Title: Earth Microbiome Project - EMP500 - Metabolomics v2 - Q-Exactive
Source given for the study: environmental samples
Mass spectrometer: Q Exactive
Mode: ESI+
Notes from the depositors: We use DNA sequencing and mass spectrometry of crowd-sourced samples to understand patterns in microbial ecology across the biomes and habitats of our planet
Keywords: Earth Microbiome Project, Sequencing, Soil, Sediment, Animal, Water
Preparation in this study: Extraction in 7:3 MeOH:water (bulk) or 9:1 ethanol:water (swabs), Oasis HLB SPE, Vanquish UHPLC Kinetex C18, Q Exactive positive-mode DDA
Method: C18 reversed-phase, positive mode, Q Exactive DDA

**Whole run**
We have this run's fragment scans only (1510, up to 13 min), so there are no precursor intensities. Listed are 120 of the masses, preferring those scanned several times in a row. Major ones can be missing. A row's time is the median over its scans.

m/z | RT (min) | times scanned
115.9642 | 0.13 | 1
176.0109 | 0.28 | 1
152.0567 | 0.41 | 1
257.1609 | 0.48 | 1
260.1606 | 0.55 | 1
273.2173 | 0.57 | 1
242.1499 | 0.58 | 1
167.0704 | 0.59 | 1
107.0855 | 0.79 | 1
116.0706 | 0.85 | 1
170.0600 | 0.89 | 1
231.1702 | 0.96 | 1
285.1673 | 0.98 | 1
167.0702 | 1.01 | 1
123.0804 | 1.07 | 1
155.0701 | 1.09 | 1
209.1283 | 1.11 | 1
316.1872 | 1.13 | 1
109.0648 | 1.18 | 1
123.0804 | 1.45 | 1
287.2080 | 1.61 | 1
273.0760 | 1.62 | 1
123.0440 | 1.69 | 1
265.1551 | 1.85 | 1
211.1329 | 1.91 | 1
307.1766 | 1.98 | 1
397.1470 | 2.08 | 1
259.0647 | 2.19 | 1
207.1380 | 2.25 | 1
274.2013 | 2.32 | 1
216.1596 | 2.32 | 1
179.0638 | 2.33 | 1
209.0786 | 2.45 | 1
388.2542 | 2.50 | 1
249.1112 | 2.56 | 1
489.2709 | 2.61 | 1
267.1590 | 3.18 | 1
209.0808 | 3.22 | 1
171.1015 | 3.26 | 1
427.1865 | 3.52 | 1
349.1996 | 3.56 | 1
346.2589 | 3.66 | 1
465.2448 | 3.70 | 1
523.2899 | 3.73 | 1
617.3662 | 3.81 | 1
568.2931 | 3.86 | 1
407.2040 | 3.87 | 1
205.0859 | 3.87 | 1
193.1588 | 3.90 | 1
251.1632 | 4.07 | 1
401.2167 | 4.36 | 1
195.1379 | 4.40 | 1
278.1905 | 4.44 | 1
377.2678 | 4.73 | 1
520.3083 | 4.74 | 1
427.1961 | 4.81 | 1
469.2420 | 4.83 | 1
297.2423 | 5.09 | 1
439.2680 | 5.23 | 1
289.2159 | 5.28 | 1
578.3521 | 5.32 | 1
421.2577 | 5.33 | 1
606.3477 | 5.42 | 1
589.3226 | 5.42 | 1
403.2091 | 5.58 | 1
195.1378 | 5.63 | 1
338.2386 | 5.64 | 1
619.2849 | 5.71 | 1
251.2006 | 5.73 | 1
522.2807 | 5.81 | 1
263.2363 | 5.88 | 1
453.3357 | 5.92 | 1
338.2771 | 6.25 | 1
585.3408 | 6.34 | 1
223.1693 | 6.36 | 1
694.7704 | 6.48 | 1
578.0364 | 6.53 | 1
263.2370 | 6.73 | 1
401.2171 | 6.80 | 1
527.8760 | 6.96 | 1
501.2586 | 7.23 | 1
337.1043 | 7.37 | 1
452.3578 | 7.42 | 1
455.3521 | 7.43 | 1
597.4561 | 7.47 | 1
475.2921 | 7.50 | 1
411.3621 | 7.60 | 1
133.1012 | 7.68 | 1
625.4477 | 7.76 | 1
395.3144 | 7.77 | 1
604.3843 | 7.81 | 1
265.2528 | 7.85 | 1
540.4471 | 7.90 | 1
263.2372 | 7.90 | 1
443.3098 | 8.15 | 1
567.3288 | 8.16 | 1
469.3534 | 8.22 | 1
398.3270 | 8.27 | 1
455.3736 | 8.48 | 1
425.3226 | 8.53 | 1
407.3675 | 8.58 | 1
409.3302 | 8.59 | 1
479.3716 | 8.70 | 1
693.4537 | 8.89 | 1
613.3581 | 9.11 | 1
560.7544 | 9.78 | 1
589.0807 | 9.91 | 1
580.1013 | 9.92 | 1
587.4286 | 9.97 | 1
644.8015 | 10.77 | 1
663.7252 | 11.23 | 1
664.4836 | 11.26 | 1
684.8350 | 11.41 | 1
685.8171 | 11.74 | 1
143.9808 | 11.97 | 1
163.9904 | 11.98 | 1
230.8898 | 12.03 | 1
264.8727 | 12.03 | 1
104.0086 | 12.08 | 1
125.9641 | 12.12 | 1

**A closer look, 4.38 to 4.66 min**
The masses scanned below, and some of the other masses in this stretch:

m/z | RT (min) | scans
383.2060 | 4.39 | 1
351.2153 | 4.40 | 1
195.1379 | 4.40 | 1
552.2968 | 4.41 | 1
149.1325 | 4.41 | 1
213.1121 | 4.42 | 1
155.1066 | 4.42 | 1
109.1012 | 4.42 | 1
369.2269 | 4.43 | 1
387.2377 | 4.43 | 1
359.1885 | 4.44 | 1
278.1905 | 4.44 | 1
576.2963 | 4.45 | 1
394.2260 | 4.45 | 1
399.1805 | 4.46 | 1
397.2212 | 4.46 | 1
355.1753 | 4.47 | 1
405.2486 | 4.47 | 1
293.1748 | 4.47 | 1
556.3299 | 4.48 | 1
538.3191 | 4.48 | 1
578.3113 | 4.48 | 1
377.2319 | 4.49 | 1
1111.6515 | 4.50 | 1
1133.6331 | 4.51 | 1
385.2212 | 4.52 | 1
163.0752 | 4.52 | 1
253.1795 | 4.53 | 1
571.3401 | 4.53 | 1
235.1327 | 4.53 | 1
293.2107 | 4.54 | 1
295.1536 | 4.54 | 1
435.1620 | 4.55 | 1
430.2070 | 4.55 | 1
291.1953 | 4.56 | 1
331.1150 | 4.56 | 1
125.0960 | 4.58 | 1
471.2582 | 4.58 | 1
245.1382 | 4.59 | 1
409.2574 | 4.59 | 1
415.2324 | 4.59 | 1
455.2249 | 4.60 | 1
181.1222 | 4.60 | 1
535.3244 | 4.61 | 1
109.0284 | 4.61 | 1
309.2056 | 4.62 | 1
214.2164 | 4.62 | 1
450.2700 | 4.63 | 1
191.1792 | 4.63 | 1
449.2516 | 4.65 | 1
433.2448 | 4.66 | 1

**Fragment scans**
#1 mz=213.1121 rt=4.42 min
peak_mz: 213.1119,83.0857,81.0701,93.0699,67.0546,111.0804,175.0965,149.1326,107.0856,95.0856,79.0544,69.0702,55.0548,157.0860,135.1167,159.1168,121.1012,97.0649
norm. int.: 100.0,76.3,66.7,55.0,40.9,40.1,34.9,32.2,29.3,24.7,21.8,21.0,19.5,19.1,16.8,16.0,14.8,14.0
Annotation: Ion formula C11H17O4+; adduct and structure open.
Assigned peaks:
- 213.1119: C11H17O4+ (precursor)
- 175.0965: C8H15O4+
- 157.0860: C8H13O3+
- 135.1167: C10H15+
- 121.1012: C9H13+
- 111.0804: C7H11O+
- 107.0856: C8H11+
- 97.0649: C6H9O+
- 95.0856: C7H11+
- 93.0699: C7H9+
- 83.0857: C6H11+
- 81.0701: C6H9+
- 79.0544: C6H7+
- 69.0702: C5H9+
- 67.0546: C5H7+
- 55.0548: C4H7+

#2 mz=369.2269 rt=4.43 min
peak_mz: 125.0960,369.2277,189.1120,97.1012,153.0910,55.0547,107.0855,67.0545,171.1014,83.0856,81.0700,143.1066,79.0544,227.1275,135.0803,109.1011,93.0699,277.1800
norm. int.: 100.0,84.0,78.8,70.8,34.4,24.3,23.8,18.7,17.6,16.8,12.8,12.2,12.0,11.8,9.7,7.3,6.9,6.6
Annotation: Ion formula C20H33O6+; adduct and structure open.
Assigned peaks:
- 369.2277: C20H33O6+ (precursor)
- 277.1800: C17H25O3+
- 227.1275: C12H19O4+
- 189.1120: C9H17O4+
- 171.1014: C9H15O3+
- 153.0910: C9H13O2+
- 143.1066: C8H15O2+
- 135.0803: C9H11O+
- 125.0960: C8H13O+
- 109.1011: C8H13+
- 107.0855: C8H11+
- 97.1012: C7H13+
- 93.0699: C7H9+
- 83.0856: C6H11+
- 81.0700: C6H9+
- 79.0544: C6H7+
- 67.0545: C5H7+
- 55.0547: C4H7+

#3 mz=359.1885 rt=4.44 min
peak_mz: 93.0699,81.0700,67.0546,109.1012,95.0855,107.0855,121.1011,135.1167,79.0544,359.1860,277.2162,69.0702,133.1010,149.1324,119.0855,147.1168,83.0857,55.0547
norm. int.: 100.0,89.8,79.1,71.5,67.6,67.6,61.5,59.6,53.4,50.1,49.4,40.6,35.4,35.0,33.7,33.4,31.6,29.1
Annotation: Low-mass fragments fit 149.1324 C11H17+, 147.1168 C11H15+, 135.1167 C10H15+, 133.1010 C10H13+, 121.1011 C9H13+, 119.0855 C9H11+, 109.1012 C8H13+, 107.0855 C8H11+, 95.0855 C7H11+, 93.0699 C7H9+, 83.0857 C6H11+, 81.0700 C6H9+, 79.0544 C6H7+, 69.0702 C5H9+, 67.0546 C5H7+, 55.0547 C4H7+. Tentative formulas, best first: C18H31O5S+, score 0.44; C21H28ClN2O+, score 0.18. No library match.

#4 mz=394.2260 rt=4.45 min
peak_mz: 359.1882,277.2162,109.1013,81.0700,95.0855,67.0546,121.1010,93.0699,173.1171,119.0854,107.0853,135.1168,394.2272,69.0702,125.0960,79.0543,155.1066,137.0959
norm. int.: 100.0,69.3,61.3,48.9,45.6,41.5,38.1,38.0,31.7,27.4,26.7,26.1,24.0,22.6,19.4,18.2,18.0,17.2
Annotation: C18H36NO6S+; most likely C18H32O6S as [M+NH4]+. No structure assigned.
Assigned peaks:
- 394.2272: C18H36NO6S+ (precursor)
- 359.1882: C18H31O5S+
- 173.1171: C9H17O3+
- 155.1066: C9H15O2+
- 137.0959: C9H13O+
- 135.1168: C10H15+
- 125.0960: C8H13O+
- 121.1010: C9H13+
- 119.0854: C9H11+
- 109.1013: C8H13+
- 107.0853: C8H11+
- 95.0855: C7H11+
- 93.0699: C7H9+
- 81.0700: C6H9+
- 79.0543: C6H7+
- 69.0702: C5H9+
- 67.0546: C5H7+

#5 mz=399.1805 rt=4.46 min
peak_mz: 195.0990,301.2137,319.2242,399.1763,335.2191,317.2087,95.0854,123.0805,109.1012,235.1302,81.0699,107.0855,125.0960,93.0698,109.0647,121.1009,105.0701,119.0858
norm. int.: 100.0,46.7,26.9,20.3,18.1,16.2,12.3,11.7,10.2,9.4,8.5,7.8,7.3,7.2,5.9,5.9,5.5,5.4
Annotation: Appears at about the same time as scan 4, and the two masses fit one molecule, C18H32O6S, as [M+NH4]+ there and [M+Na]+ here. So this ion is probably C18H32NaO6S+.
Assigned peaks:
- 335.2191: C18H32NaO4+
- 319.2242: C18H32NaO3+
- 317.2087: C18H30NaO3+
- 301.2137: C18H30NaO2+
- 235.1302: C12H20NaO3+
- 195.0990: C9H16NaO3+
- 125.0960: C8H13O+
- 123.0805: C8H11O+
- 121.1009: C9H13+
- 119.0858: C9H11+
- 109.1012: C8H13+
- 109.0647: C7H9O+
- 107.0855: C8H11+
- 105.0701: C8H9+
- 95.0854: C7H11+
- 93.0698: C7H9+
- 81.0699: C6H9+

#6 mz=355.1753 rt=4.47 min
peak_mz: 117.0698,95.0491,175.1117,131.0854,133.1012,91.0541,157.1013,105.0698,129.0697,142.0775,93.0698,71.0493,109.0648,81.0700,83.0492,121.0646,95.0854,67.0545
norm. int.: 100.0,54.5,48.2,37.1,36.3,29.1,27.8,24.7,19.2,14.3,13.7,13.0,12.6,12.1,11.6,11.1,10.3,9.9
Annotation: C18H27O7+; most likely C18H26O7 as [M+H]+. No structure assigned.
Assigned peaks:
- 175.1117: C12H15O+
- 157.1013: C12H13+
- 142.0775: C11H10+•
- 133.1012: C10H13+
- 131.0854: C10H11+
- 129.0697: C10H9+
- 121.0646: C8H9O+
- 117.0698: C9H9+
- 109.0648: C7H9O+
- 105.0698: C8H9+
- 95.0854: C7H11+
- 95.0491: C6H7O+
- 93.0698: C7H9+
- 91.0541: C7H7+
- 83.0492: C5H7O+
- 81.0700: C6H9+
- 71.0493: C4H7O+
- 67.0545: C5H7+

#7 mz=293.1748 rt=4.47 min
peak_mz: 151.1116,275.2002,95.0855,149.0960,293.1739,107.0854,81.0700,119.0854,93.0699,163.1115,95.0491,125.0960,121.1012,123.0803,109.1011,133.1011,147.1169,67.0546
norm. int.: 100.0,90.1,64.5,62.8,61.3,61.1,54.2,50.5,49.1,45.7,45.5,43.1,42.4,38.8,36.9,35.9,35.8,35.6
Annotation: Ion formula C17H25O4+; adduct and structure open.
Assigned peaks:
- 293.1739: C17H25O4+ (precursor)
- 163.1115: C11H15O+
- 151.1116: C10H15O+
- 149.0960: C10H13O+
- 147.1169: C11H15+
- 133.1011: C10H13+
- 125.0960: C8H13O+
- 123.0803: C8H11O+
- 121.1012: C9H13+
- 119.0854: C9H11+
- 109.1011: C8H13+
- 107.0854: C8H11+
- 95.0855: C7H11+
- 95.0491: C6H7O+
- 93.0699: C7H9+
- 81.0700: C6H9+
- 67.0546: C5H7+

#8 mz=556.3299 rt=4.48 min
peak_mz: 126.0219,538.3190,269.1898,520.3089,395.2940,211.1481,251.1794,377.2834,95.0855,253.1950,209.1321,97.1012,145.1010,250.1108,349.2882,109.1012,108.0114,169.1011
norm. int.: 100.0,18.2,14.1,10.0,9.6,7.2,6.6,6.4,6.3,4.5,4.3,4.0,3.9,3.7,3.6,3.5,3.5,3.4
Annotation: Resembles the [M+H-H2O]+ spectrum of taurohyocholic acid (CC(CCC(=O)NCCS(=O)(=O)O)C1CCC2C3C(O)C(O)C4CC(O)CCC4(C)C3CCC12C, m/z 498.2884); the precursor differs by +C3H6O. 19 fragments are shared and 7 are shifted. That gives C29H50NO7S+. The scaffold is a hypothesis.
Assigned peaks:
- 538.3190: C29H48NO6S+
- 520.3089: C29H46NO5S+
- 395.2940: C27H39O2+
- 377.2834: C27H37O+
- 269.1898: C19H25O+
- 211.1481: C16H19+
- 145.1010: C11H13+
- 126.0219: C2H8NO3S+
- 109.1012: C8H13+
- 108.0114: C2H6NO2S+
- 95.0855: C7H11+

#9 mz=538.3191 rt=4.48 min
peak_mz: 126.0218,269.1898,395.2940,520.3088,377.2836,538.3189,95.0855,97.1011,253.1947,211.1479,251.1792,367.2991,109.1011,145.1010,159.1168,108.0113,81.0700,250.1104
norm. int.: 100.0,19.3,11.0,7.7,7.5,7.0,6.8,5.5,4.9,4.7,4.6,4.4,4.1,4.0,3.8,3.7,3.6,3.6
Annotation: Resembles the [M+H-2H2O]+ spectrum of taurohyocholic acid (CC(CCC(=O)NCCS(=O)(=O)O)C1CCC2C3C(O)C(O)C4CC(O)CCC4(C)C3CCC12C, m/z 480.2778); the precursor differs by +C3H6O. 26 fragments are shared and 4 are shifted. Ion formula C29H48NO6S+. The formula is firmer than the structure.
Assigned peaks:
- 538.3189: C29H48NO6S+ (precursor)
- 395.2940: C27H39O2+
- 377.2836: C27H37O+
- 269.1898: C19H25O+
- 211.1479: C16H19+
- 159.1168: C12H15+
- 145.1010: C11H13+
- 126.0218: C2H8NO3S+
- 109.1011: C8H13+
- 108.0113: C2H6NO2S+
- 95.0855: C7H11+
- 81.0700: C6H9+

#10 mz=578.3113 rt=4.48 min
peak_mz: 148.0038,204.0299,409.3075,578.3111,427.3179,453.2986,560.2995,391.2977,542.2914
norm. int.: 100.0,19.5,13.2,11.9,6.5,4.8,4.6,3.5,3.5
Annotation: C29H49NNaO7S+; most likely C29H49NO7S as [M+Na]+. No structure assigned.
Assigned peaks:
- 578.3111: C29H49NNaO7S+ (precursor)
- 560.2995: C29H47NNaO6S+
- 453.2986: C27H42NaO4+
- 427.3179: C26H44NaO3+
- 409.3075: C26H42NaO2+

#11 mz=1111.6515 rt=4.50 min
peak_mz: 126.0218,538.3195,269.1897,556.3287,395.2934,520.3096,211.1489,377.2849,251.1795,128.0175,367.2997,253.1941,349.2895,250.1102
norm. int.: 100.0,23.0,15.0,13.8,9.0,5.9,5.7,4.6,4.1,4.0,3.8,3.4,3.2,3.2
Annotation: Ion formula C58H99N2O14S2+; adduct and structure open. Another ion of the same compound would help confirm this.
Assigned peaks:
- 377.2849: C27H37O+
- 269.1897: C19H25O+
- 211.1489: C16H19+
- 126.0218: C2H8NO3S+

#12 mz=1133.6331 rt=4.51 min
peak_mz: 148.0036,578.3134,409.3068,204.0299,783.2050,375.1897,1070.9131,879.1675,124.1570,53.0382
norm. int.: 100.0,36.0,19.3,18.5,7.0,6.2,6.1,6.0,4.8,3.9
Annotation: Elutes with scan 10, and together they fit one molecule, C29H49NO7S, as [M+Na]+ there and [2M+Na]+ here. So this ion is probably C58H98N2NaO14S2+.

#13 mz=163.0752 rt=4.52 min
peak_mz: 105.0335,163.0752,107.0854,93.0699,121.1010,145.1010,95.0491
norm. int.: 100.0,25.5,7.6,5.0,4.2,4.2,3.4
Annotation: Ion formula C10H11O2+; adduct and structure open.
Assigned peaks:
- 163.0752: C10H11O2+ (precursor)
- 107.0854: C8H11+
- 105.0335: C7H5O+
- 93.0699: C7H9+

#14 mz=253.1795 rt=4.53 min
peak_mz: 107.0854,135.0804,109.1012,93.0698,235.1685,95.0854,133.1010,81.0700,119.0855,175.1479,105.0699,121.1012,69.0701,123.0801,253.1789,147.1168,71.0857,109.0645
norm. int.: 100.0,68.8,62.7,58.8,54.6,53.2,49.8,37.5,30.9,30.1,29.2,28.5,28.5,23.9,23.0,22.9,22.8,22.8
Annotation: C15H25O3+; most likely C15H24O3 as [M+H]+. No structure assigned.
Assigned peaks:
- 253.1789: C15H25O3+ (precursor)
- 235.1685: C15H23O2+
- 175.1479: C13H19+
- 147.1168: C11H15+
- 135.0804: C9H11O+
- 133.1010: C10H13+
- 123.0801: C8H11O+
- 121.1012: C9H13+
- 119.0855: C9H11+
- 109.1012: C8H13+
- 109.0645: C7H9O+
- 107.0854: C8H11+
- 105.0699: C8H9+
- 95.0854: C7H11+
- 93.0698: C7H9+
- 81.0700: C6H9+
- 71.0857: C5H11+
- 69.0701: C5H9+

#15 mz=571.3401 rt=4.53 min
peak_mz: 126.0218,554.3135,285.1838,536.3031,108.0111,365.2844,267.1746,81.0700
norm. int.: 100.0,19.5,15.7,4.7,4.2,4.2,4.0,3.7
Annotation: Tentative composition C29H51N2O7S+.
Assigned peaks:
- 554.3135: C29H48NO7S+
- 536.3031: C29H46NO6S+
- 285.1838: C19H25O2+
- 126.0218: C2H8NO3S+
- 108.0111: C2H6NO2S+

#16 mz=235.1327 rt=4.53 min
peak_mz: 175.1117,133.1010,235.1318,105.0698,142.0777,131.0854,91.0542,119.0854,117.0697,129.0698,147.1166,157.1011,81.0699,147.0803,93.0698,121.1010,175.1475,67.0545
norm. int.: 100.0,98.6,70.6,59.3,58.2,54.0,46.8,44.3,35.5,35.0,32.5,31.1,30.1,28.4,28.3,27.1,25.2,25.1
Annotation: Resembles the [M+H]+ spectrum of 1-Oxo-ibuprofen (CC(C)C(=O)c1ccc(C(C)C(=O)O)cc1, m/z 221.1172); the precursor differs by +CH2. 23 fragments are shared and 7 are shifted. That gives C14H18O3 ([M+H]+). The link is tentative.
Assigned peaks:
- 235.1318: C14H19O3+ (precursor)
- 175.1117: C12H15O+
- 157.1011: C12H13+
- 147.1166: C11H15+
- 142.0777: C11H10+•
- 133.1010: C10H13+
- 131.0854: C10H11+
- 129.0698: C10H9+
- 121.1010: C9H13+
- 119.0854: C9H11+
- 117.0697: C9H9+
- 105.0698: C8H9+
- 93.0698: C7H9+
- 91.0542: C7H7+
- 81.0699: C6H9+
- 67.0545: C5H7+

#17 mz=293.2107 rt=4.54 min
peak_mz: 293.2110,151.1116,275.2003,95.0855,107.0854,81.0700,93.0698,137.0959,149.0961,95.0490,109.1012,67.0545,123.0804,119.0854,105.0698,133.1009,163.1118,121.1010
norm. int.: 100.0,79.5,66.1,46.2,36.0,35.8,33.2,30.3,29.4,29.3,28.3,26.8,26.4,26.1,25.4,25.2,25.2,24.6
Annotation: Ion formula C18H29O3+; adduct and structure open.
Assigned peaks:
- 293.2110: C18H29O3+ (precursor)
- 275.2003: C18H27O2+
- 163.1118: C11H15O+
- 151.1116: C10H15O+
- 149.0961: C10H13O+
- 137.0959: C9H13O+
- 133.1009: C10H13+
- 123.0804: C8H11O+
- 121.1010: C9H13+
- 119.0854: C9H11+
- 109.1012: C8H13+
- 107.0854: C8H11+
- 105.0698: C8H9+
- 95.0855: C7H11+
- 95.0490: C6H7O+
- 93.0698: C7H9+
- 81.0700: C6H9+
- 67.0545: C5H7+

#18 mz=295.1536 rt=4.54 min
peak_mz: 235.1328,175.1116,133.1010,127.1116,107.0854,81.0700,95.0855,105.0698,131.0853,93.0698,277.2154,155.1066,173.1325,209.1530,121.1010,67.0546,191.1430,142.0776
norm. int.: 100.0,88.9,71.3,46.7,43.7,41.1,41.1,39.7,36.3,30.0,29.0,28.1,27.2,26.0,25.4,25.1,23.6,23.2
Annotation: C16H23O5+; most likely C16H22O5 as [M+H]+. No structure assigned.
Assigned peaks:
- 235.1328: C14H19O3+
- 209.1530: C13H21O2+
- 191.1430: C13H19O+
- 175.1116: C12H15O+
- 173.1325: C13H17+
- 155.1066: C9H15O2+
- 142.0776: C11H10+•
- 133.1010: C10H13+
- 131.0853: C10H11+
- 127.1116: C8H15O+
- 121.1010: C9H13+
- 107.0854: C8H11+
- 105.0698: C8H9+
- 95.0855: C7H11+
- 93.0698: C7H9+
- 81.0700: C6H9+
- 67.0546: C5H7+

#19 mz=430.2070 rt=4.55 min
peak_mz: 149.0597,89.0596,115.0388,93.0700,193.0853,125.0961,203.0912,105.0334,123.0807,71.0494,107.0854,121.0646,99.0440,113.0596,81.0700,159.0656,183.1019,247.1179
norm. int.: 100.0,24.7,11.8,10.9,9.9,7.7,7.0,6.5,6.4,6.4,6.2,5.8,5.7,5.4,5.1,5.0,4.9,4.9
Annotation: C20H32NO9+; most likely C20H28O9 as [M+NH4]+. No structure assigned. Likely class: Benzene and substituted derivatives.
Possible structures for C20H28O9 [M+NH4]+ (probability):
- O=C(CCCC(=O)OCCOCCOC(=O)c1ccccc1)OCCOCCO (in silico) (0.13)
- something else (0.87)
Assigned peaks:
- 247.1179: C11H19O6+
- 203.0912: C9H15O5+
- 193.0853: C11H13O3+
- 183.1019: C10H15O3+
- 159.0656: C7H11O4+
- 149.0597: C9H9O2+
- 125.0961: C8H13O+
- 123.0807: C8H11O+
- 121.0646: C8H9O+
- 115.0388: C5H7O3+
- 113.0596: C6H9O2+
- 107.0854: C8H11+
- 105.0334: C7H5O+
- 99.0440: C5H7O2+
- 93.0700: C7H9+
- 89.0596: C4H9O2+
- 81.0700: C6H9+
- 71.0494: C4H7O+

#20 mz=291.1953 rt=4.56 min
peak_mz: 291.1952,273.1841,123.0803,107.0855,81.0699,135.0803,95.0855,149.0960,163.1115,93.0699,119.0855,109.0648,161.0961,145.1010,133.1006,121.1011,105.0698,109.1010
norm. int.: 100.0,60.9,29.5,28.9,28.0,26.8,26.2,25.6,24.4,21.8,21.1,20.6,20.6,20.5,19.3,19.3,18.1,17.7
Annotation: Ion formula C18H27O3+; adduct and structure open.
Assigned peaks:
- 291.1952: C18H27O3+ (precursor)
- 273.1841: C18H25O2+
- 163.1115: C11H15O+
- 161.0961: C11H13O+
- 149.0960: C10H13O+
- 145.1010: C11H13+
- 135.0803: C9H11O+
- 133.1006: C10H13+
- 123.0803: C8H11O+
- 121.1011: C9H13+
- 119.0855: C9H11+
- 109.1010: C8H13+
- 109.0648: C7H9O+
- 107.0855: C8H11+
- 105.0698: C8H9+
- 95.0855: C7H11+
- 93.0699: C7H9+
- 81.0699: C6H9+

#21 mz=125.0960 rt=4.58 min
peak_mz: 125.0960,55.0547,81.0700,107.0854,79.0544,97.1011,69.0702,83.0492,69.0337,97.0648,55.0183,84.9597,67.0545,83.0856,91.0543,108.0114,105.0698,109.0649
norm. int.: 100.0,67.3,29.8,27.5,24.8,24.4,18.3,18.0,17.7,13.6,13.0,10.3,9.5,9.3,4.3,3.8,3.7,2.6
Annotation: Ion formula C8H13O+; adduct and structure open.
Assigned peaks:
- 125.0960: C8H13O+ (precursor)
- 107.0854: C8H11+
- 97.1011: C7H13+
- 97.0648: C6H9O+
- 91.0543: C7H7+
- 83.0856: C6H11+
- 83.0492: C5H7O+
- 81.0700: C6H9+
- 79.0544: C6H7+
- 69.0702: C5H9+
- 69.0337: C4H5O+
- 67.0545: C5H7+
- 55.0547: C4H7+
- 55.0183: C3H3O+

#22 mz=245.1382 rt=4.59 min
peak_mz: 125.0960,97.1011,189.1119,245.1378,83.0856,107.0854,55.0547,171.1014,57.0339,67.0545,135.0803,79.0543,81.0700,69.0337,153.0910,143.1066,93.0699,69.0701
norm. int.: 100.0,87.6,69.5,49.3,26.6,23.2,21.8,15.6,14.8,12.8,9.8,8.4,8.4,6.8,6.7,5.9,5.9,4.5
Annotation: Ion formula C12H21O5+; adduct and structure open.
Assigned peaks:
- 245.1378: C12H21O5+ (precursor)
- 189.1119: C9H17O4+
- 171.1014: C9H15O3+
- 153.0910: C9H13O2+
- 143.1066: C8H15O2+
- 135.0803: C9H11O+
- 125.0960: C8H13O+
- 107.0854: C8H11+
- 97.1011: C7H13+
- 93.0699: C7H9+
- 83.0856: C6H11+
- 81.0700: C6H9+
- 79.0543: C6H7+
- 69.0701: C5H9+
- 69.0337: C4H5O+
- 67.0545: C5H7+
- 57.0339: C3H5O+
- 55.0547: C4H7+

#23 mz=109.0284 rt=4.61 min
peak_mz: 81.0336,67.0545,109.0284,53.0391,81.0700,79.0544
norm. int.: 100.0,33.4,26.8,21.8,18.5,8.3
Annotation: Ion formula C6H5O2+; adduct and structure open.
Possible structures (probability):
- 5-Hydroxymethyl-2-furancarboxaldehyde, O=Cc1ccc(CO)o1 as [M+H-H2O]+ (0.43)
- 1,4-benzoquinone, O=C1C=CC(=O)C=C1 as [M+H]+ (0.04)
- something else (0.53)
Assigned peaks:
- 109.0284: C6H5O2+ (precursor)
- 81.0336: C5H5O+
- 53.0391: C4H5+

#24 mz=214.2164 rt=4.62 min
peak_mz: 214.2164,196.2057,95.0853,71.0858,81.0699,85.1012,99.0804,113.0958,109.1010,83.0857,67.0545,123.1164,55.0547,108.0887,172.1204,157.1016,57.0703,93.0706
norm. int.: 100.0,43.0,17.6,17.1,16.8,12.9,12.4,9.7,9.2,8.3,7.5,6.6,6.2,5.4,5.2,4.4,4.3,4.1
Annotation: C13H28NO+; most likely C13H27NO as [M+H]+. No structure assigned.
Assigned peaks:
- 214.2164: C13H28NO+ (precursor)
- 196.2057: C13H26N+
- 113.0958: C7H13O+
- 109.1010: C8H13+
- 99.0804: C6H11O+
- 95.0853: C7H11+
- 93.0706: C7H9+
- 85.1012: C6H13+
- 83.0857: C6H11+
- 81.0699: C6H9+
- 71.0858: C5H11+
- 67.0545: C5H7+
- 57.0703: C4H9+
- 55.0547: C4H7+

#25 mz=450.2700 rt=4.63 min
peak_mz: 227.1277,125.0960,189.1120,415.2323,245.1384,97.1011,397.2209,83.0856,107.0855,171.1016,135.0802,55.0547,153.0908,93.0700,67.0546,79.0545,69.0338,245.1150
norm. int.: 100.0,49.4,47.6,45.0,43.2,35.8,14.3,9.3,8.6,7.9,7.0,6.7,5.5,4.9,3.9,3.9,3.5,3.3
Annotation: Tentative composition C21H40NO9+.
Assigned peaks:
- 415.2323: C21H35O8+
- 397.2209: C21H33O7+
- 245.1384: C12H21O5+
- 227.1277: C12H19O4+
- 189.1120: C9H17O4+
- 171.1016: C9H15O3+
- 153.0908: C9H13O2+
- 135.0802: C9H11O+
- 125.0960: C8H13O+
- 107.0855: C8H11+
- 97.1011: C7H13+
- 93.0700: C7H9+
- 83.0856: C6H11+
- 55.0547: C4H7+

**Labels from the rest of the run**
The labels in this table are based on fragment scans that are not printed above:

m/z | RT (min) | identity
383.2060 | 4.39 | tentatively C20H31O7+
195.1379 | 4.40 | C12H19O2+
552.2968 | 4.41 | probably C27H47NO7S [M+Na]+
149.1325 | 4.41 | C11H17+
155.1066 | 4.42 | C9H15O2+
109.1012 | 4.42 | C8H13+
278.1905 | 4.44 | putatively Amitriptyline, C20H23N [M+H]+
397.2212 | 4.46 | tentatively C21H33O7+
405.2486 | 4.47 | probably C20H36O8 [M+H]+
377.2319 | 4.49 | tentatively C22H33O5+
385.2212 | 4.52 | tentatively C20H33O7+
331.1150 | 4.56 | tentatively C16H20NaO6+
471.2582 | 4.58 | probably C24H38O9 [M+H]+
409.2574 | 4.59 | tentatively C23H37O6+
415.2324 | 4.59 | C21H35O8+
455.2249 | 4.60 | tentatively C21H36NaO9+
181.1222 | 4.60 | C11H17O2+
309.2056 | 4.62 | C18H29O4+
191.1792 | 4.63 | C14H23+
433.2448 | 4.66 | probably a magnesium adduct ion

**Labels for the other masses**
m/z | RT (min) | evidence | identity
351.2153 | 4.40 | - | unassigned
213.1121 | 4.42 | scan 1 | C11H17O4+
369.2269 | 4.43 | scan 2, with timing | probably [M+H-2H2O]+ of the molecule that gives 405.2486 (C20H36O8)
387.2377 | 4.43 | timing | probably [M+H-H2O]+ of the molecule that gives 405.2486 (C20H36O8)
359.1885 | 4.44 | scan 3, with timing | probably [M+H-H2O]+ of the molecule that gives 394.2260 (C18H32O6S)
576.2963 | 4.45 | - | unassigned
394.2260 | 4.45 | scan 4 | probably C18H32O6S [M+NH4]+
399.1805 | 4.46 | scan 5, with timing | probably [M+Na]+ of the molecule that gives 394.2260 (C18H32O6S)
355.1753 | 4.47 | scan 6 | probably C18H26O7 [M+H]+
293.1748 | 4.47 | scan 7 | C17H25O4+
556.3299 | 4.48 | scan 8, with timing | probably [M+H]+ of the molecule that gives 578.3113 (C29H49NO7S)
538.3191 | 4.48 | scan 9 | C29H48NO6S+
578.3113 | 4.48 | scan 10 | probably C29H49NO7S [M+Na]+
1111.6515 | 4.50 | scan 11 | probably C58H99N2O14S2+
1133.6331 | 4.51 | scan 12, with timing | probably [2M+Na]+ of the molecule that gives 578.3113 (C29H49NO7S)
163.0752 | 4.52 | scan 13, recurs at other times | C10H11O2+ (perhaps background, or a peak's tail)
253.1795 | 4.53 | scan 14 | probably C15H24O3 [M+H]+
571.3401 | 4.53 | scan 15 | tentatively C29H51N2O7S+
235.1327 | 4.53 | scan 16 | probably C14H18O3 [M+H]+
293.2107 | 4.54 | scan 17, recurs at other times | C18H29O3+ (perhaps background, or a peak's tail)
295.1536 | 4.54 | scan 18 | probably C16H22O5 [M+H]+
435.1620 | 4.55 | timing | probably [M+Na]+ of the molecule that gives 430.2070 (C20H28O9)
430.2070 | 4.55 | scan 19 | probably C20H28O9 [M+NH4]+
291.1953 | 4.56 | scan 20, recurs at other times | C18H27O3+ (perhaps background, or a peak's tail)
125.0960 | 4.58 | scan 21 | C8H13O+
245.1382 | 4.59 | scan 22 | C12H21O5+
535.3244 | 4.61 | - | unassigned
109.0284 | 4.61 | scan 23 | C6H5O2+
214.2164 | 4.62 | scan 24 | probably C13H27NO [M+H]+
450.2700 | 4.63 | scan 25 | tentatively C21H40NO9+
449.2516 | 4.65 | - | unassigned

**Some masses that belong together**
- At 4.45 min, 3 masses probably come from one molecule, C18H32O6S: 394.2260 [M+NH4]+, 399.1805 [M+Na]+ and 359.1885 [M+H-H2O]+.
- At 4.47 min, 3 masses probably come from one molecule, C20H36O8: 405.2486 [M+H]+, 387.2377 [M+H-H2O]+ and 369.2269 [M+H-2H2O]+.
- At 4.48 min, 3 masses probably come from one molecule, C29H49NO7S: 578.3113 [M+Na]+, 556.3299 [M+H]+ and 1133.6331 [2M+Na]+.
- At 4.55 min, 2 masses probably come from one molecule, C20H28O9: 430.2070 [M+NH4]+ and 435.1620 [M+Na]+.